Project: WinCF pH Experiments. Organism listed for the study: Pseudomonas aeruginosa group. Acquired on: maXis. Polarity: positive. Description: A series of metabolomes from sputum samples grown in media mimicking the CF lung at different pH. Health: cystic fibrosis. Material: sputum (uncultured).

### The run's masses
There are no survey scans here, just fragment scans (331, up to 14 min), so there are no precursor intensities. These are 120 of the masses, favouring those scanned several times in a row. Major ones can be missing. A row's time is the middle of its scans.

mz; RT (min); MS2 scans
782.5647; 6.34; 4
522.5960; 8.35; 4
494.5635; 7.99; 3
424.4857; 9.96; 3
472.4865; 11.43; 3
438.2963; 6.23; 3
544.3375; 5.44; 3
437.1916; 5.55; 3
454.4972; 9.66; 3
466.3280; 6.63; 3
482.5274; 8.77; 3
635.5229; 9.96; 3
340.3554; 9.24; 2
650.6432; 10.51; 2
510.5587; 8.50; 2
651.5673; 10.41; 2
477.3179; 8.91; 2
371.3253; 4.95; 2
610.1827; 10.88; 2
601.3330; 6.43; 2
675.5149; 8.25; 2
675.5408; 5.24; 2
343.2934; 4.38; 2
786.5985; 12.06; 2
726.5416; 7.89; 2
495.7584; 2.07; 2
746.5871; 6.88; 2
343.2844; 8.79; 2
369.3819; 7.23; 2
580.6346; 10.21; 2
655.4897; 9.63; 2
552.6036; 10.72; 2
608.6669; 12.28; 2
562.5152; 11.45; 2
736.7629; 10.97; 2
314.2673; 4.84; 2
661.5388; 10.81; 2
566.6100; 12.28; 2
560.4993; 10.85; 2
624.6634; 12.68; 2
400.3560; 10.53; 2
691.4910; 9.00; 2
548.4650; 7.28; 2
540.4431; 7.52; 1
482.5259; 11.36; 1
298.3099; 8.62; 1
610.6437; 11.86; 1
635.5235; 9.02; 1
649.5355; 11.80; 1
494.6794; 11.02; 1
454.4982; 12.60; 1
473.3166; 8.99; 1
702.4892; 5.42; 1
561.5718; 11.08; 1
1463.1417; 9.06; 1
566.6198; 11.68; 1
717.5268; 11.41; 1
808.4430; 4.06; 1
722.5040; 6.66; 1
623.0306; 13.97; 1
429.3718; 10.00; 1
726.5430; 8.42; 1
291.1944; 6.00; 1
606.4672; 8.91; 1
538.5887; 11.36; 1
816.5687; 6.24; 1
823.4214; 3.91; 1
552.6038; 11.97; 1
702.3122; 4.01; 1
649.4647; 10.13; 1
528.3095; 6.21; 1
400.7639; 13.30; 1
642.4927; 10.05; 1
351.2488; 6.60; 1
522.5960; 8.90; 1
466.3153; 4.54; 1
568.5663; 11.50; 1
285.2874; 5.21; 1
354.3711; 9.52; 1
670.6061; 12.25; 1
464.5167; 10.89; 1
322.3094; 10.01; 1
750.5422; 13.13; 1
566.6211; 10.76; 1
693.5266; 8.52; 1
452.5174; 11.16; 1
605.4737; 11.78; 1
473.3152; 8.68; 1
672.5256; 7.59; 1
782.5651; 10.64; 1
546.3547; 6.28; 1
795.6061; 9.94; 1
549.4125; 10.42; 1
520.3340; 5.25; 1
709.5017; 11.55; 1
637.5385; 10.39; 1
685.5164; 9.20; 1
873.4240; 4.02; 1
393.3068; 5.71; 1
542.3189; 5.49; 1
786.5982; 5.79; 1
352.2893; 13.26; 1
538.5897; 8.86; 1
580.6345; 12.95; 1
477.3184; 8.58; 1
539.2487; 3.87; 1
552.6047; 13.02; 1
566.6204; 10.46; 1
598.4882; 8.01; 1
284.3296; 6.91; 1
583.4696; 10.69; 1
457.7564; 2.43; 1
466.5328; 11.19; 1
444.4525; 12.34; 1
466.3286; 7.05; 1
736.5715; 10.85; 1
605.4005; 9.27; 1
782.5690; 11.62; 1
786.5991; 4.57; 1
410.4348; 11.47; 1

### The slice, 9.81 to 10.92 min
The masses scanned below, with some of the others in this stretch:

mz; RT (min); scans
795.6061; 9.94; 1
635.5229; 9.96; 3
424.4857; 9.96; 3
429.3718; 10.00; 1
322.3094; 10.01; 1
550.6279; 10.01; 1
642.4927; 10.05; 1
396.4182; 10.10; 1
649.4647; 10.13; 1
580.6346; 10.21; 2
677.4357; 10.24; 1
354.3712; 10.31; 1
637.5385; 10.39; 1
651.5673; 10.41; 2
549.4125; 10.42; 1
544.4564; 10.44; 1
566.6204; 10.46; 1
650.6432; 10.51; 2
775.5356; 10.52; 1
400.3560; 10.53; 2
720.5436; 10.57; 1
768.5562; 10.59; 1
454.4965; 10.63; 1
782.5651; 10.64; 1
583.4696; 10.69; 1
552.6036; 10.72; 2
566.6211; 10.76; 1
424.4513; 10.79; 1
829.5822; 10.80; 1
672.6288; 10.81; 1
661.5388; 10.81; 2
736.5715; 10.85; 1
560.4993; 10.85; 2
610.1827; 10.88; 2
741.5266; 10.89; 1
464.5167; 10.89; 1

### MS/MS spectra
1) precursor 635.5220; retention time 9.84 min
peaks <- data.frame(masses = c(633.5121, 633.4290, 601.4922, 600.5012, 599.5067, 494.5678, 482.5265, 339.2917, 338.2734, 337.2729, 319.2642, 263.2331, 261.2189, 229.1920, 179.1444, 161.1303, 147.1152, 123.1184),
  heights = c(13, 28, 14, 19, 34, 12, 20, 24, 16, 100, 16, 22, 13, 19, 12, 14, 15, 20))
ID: The ion is C39H71O6+. This scan alone may not settle the call.

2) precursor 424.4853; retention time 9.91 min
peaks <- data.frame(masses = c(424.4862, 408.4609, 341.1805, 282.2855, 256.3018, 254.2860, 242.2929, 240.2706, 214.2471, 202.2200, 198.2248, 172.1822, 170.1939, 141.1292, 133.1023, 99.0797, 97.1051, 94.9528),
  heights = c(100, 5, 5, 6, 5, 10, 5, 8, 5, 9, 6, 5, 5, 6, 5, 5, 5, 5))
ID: Best ion formula, uncertain: C29H62N+. This scan alone may not settle the call.

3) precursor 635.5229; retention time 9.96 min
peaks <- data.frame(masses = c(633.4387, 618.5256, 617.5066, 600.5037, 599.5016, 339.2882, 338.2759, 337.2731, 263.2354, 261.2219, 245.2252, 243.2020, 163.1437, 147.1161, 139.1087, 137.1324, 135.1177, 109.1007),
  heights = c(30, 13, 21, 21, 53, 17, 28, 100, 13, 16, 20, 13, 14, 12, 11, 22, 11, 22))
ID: Best ion formula, uncertain: C39H71O6+.
Annotated peaks: 109.1007 C8H13+; 135.1177 C10H15+; 137.1324 C10H17+; 147.1161 C11H15+; 245.2252 C18H29+; 261.2219 C18H29O+; 263.2354 C18H31O+; 337.2731 C21H37O3+; 339.2882 C21H39O3+; 599.5016 C39H67O4+ (2 H2O lost)

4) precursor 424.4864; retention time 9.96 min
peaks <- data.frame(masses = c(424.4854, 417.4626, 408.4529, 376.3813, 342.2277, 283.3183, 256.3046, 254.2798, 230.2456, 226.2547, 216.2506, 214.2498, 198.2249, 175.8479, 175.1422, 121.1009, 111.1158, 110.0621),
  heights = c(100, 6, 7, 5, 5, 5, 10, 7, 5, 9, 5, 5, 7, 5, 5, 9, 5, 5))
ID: Best ion formula, uncertain: C29H62N+. This scan alone may not settle the call.

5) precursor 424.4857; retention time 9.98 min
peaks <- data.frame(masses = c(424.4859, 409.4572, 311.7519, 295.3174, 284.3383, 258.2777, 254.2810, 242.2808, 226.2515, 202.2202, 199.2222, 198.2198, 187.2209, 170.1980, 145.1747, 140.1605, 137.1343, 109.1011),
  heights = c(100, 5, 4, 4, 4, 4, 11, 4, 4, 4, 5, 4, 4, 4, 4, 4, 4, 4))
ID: Best ion formula, uncertain: C29H62N+. This scan alone may not settle the call.

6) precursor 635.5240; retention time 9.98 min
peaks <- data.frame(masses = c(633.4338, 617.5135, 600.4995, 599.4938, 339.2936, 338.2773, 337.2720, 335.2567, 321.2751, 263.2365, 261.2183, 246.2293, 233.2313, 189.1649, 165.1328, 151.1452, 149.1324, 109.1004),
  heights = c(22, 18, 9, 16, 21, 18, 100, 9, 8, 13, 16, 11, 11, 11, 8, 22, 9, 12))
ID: The ion is C39H71O6+.

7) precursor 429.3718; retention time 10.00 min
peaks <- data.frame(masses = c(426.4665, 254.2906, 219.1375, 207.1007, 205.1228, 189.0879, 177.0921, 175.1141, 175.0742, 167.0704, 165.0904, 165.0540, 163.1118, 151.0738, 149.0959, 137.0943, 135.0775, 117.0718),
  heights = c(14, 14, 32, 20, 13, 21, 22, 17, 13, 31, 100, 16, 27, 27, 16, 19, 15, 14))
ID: Best ion formula, uncertain: C29H49O2+. Much of the strong signal is not assigned to this ion.

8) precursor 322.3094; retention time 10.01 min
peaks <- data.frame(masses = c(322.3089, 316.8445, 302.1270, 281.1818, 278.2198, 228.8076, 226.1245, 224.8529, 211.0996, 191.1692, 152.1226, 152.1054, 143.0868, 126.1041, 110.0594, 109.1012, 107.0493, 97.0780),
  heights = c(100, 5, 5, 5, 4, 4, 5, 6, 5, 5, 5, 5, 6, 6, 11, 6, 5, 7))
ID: Fragments with one fitting formula: 109.1012 C8H13+, 107.0493 C7H7O+.

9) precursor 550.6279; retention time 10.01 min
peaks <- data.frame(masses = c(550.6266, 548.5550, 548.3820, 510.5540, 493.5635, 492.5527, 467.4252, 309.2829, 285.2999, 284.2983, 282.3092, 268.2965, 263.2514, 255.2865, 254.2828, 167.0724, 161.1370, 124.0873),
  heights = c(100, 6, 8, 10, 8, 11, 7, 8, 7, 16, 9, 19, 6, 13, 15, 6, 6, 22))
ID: Best ion formula, uncertain: C38H80N+.

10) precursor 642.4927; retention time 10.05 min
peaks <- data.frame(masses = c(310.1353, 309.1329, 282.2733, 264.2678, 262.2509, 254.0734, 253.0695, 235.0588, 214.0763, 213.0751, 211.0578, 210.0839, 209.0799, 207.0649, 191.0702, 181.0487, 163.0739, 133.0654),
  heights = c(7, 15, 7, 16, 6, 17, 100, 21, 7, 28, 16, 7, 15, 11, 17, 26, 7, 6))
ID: C36H68NO8+; most likely C36H64O8 as [M+NH4]+. No structure assigned. Estimated probability 0.75.
Annotated peaks: 133.0654 C9H9O+; 181.0487 C9H9O4+; 191.0702 C11H11O3+; 207.0649 C11H11O4+; 209.0799 C11H13O4+; 213.0751 C10H13O5+; 235.0588 C12H11O5+; 253.0695 C12H13O6+; 262.2509 C18H32N+; 264.2678 C18H34N+; 309.1329 C16H21O6+

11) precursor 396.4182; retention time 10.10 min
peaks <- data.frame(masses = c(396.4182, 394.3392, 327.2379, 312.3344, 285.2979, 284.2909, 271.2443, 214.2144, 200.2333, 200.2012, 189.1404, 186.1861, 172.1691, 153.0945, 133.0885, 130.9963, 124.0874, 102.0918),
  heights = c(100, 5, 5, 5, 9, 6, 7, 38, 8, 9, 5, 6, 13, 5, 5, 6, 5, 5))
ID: Best ion formula, uncertain: C26H54NO+.

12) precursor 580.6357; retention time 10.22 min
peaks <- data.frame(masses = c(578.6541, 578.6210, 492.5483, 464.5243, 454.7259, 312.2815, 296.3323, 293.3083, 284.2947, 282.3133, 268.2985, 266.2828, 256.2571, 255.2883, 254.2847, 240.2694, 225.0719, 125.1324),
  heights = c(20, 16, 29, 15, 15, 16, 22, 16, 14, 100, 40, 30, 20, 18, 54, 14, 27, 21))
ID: Best ion formula, uncertain: C39H82NO+. This scan alone may not settle the call.

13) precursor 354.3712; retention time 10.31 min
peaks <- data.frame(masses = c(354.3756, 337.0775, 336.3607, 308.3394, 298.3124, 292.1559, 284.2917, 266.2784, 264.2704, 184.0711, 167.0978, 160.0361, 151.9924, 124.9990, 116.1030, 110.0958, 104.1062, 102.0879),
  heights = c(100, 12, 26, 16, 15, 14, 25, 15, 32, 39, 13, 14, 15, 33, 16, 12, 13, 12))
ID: Mass differences fit H2O to 336.3607. Fragments with one fitting formula: 110.0958 C7H12N+, 104.1062 C5H14NO+. Often a marker: 104.1062 (choline); isomers are possible.

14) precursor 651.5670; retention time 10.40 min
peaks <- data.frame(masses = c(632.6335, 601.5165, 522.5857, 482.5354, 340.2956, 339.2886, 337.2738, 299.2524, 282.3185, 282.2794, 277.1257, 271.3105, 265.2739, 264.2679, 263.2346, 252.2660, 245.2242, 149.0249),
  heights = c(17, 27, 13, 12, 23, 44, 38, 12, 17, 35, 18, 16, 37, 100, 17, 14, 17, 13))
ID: Tentative formulas, best first: C39H75N2O5+ 0.19.

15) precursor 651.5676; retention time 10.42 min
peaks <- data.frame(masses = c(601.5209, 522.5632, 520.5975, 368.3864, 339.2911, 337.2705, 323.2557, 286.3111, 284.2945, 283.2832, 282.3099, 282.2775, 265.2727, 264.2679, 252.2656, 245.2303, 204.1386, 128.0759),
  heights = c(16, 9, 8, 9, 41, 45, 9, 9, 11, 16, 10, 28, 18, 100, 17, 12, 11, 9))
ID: Best ion formula, uncertain: C39H75N2O5+. Estimated probability 0.60.
Annotated peaks: 204.1386 C13H18NO+; 264.2679 C18H34N+; 282.2775 C18H36NO+; 284.2945 C18H38NO+; 286.3111 C18H40NO+; 337.2705 C16H37N2O5+; 368.3864 C24H50NO+; 522.5632 C35H72NO+

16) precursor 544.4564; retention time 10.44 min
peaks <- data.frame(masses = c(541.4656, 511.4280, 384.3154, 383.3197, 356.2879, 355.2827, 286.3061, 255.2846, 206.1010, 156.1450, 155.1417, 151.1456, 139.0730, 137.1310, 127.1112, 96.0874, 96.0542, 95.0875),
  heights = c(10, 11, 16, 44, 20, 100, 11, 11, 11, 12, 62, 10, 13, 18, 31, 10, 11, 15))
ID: C31H62NO6+; most likely C31H58O6 as [M+NH4]+. No structure assigned.

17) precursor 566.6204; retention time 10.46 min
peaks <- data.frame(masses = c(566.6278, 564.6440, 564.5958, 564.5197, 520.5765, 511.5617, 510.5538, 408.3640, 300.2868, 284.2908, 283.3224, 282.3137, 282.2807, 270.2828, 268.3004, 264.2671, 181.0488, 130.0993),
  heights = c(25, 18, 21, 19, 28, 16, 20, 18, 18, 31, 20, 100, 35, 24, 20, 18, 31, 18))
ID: Best ion formula, uncertain: C38H80NO+. This scan alone may not settle the call. Much of the strong signal is not assigned to this ion.

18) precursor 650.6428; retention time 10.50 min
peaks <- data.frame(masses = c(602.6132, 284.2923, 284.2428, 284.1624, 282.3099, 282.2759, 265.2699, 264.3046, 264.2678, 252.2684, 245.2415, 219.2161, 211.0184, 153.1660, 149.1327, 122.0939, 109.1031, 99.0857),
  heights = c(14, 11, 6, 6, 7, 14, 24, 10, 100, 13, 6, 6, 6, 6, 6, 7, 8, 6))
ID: C42H84NO3+; most likely C42H83NO3 as [M+H]+. No structure assigned. Estimated probability 0.75.
Annotated peaks: 149.1327 C11H17+; 252.2684 C17H34N+; 264.2678 C18H34N+

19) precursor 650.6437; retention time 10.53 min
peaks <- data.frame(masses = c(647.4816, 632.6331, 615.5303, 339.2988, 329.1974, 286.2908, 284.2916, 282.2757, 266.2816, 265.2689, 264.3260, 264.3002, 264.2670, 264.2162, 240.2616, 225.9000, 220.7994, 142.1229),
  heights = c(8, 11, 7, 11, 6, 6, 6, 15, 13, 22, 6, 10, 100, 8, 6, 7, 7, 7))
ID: C42H84NO3+; most likely C42H83NO3 as [M+H]+. No structure assigned. Estimated probability 0.79.
Annotated peaks: 142.1229 C8H16NO+; 264.2670 C18H34N+; 632.6331 C42H82NO2+ (H2O lost)

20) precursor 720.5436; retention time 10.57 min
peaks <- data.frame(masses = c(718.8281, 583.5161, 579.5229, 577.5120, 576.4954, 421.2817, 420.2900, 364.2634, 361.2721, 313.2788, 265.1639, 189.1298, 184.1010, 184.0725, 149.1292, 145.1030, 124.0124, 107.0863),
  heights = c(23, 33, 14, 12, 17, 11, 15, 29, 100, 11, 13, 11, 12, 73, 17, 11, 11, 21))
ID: Mass differences fit C2H8NO4P to 579.5229. Fragments with one fitting formula: 107.0863 C8H11+.

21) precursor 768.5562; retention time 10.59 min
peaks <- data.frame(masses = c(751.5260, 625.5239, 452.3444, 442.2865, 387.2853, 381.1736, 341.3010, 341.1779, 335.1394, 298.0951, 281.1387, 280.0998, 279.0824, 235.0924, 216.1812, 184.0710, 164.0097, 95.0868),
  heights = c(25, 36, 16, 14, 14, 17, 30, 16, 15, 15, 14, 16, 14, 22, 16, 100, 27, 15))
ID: Best ion formula, uncertain: C43H79NO8P+.

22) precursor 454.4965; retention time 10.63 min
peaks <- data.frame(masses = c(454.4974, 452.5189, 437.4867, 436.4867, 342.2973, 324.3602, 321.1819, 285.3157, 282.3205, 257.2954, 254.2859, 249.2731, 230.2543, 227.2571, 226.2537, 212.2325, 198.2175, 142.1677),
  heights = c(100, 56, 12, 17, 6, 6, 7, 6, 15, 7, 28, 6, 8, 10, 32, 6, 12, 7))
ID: The ion is C30H64NO+. This scan alone may not settle the call.

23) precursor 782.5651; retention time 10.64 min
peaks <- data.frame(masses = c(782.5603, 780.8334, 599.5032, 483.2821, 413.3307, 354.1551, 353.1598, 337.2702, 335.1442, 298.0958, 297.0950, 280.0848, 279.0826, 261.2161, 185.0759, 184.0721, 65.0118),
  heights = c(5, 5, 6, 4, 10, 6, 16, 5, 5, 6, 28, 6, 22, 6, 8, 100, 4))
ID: C44H81NO8P+; most likely C44H80NO8P as [M+H]+. No structure assigned. Estimated probability 0.90. Likely class: Glycerophospholipids.
Annotated peaks: 599.5032 C39H67O4+; 782.5603 C44H81NO8P+ (precursor)

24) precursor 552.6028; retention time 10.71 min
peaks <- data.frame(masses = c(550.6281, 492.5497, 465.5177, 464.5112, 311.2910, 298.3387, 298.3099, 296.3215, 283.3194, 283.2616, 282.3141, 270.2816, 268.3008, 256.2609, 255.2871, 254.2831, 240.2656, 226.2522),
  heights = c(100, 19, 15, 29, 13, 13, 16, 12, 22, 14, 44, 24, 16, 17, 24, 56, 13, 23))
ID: Unknown.

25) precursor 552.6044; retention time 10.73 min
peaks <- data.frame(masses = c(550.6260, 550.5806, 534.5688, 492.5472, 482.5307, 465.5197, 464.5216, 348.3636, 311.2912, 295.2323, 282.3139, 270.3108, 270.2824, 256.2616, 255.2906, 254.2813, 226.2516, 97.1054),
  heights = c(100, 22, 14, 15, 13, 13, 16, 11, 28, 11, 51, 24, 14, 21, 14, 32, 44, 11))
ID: No annotation.

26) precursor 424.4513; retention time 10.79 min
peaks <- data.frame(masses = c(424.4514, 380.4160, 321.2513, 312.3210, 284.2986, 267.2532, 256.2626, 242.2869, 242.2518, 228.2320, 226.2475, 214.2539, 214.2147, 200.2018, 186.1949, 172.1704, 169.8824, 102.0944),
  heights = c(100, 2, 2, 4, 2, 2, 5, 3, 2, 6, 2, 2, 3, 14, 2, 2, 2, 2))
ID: C28H58NO+; most likely C28H57NO as [M+H]+. No structure assigned.

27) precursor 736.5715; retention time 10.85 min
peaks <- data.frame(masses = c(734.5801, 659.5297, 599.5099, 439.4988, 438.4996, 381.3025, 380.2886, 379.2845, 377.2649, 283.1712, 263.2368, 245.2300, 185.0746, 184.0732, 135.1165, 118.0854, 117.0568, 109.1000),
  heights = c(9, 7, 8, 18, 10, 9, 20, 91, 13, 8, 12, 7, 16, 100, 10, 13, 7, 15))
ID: Fragments with one fitting formula: 135.1165 C10H15+, 118.0854 C5H12NO2+.

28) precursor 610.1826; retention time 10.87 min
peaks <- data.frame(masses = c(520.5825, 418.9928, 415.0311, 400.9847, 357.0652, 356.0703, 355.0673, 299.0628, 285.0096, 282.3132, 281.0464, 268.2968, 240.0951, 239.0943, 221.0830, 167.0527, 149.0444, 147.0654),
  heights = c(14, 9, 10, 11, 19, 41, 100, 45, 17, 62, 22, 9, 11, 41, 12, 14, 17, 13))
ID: Reads as siloxane background ion. Estimated probability 0.95.

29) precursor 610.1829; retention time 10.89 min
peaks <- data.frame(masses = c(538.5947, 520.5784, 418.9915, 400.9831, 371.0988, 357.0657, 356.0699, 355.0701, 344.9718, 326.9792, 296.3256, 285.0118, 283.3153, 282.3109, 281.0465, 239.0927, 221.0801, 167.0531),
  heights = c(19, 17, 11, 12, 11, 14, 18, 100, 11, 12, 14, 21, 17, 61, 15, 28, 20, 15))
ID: Reads as siloxane background ion. This scan alone may not settle the call. Estimated probability 0.93.

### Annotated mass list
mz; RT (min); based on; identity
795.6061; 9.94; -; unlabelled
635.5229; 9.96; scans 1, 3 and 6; probably C39H71O6+
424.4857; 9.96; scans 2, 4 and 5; tentatively C29H62N+
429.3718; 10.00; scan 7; tentatively C29H49O2+ (the spectrum may be mixed)
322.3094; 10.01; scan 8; unlabelled
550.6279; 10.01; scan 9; tentatively C38H80N+
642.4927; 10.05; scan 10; probably C36H64O8 [M+NH4]+
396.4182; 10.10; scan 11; tentatively C26H54NO+
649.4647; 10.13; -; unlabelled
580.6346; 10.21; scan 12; tentatively C39H82NO+
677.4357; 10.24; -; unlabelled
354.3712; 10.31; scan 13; unlabelled
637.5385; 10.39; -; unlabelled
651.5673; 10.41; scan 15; tentatively C39H75N2O5+
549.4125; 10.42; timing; probably [M+Na]+ of the molecule that gives 544.4564 (C31H58O6)
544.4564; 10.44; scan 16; probably C31H58O6 [M+NH4]+
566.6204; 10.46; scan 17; tentatively C38H80NO+ (the spectrum may be mixed)
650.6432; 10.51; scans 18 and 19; probably C42H83NO3 [M+H]+
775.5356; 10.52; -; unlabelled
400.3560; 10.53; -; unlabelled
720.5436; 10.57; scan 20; unlabelled
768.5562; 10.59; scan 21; tentatively C43H79NO8P+
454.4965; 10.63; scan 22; probably C30H64NO+
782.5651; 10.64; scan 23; probably C44H80NO8P [M+H]+
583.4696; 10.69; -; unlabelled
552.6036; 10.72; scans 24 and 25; unlabelled
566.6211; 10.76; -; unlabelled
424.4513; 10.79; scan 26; probably C28H57NO [M+H]+
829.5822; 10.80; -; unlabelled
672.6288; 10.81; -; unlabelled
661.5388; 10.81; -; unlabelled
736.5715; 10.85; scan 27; unlabelled
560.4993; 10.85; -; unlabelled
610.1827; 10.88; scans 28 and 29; probably a siloxane background ion
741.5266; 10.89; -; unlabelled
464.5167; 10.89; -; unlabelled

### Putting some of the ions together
- At 10.44 min, 2 masses probably come from one molecule, C31H58O6: 544.4564 [M+NH4]+ and 549.4125 [M+Na]+.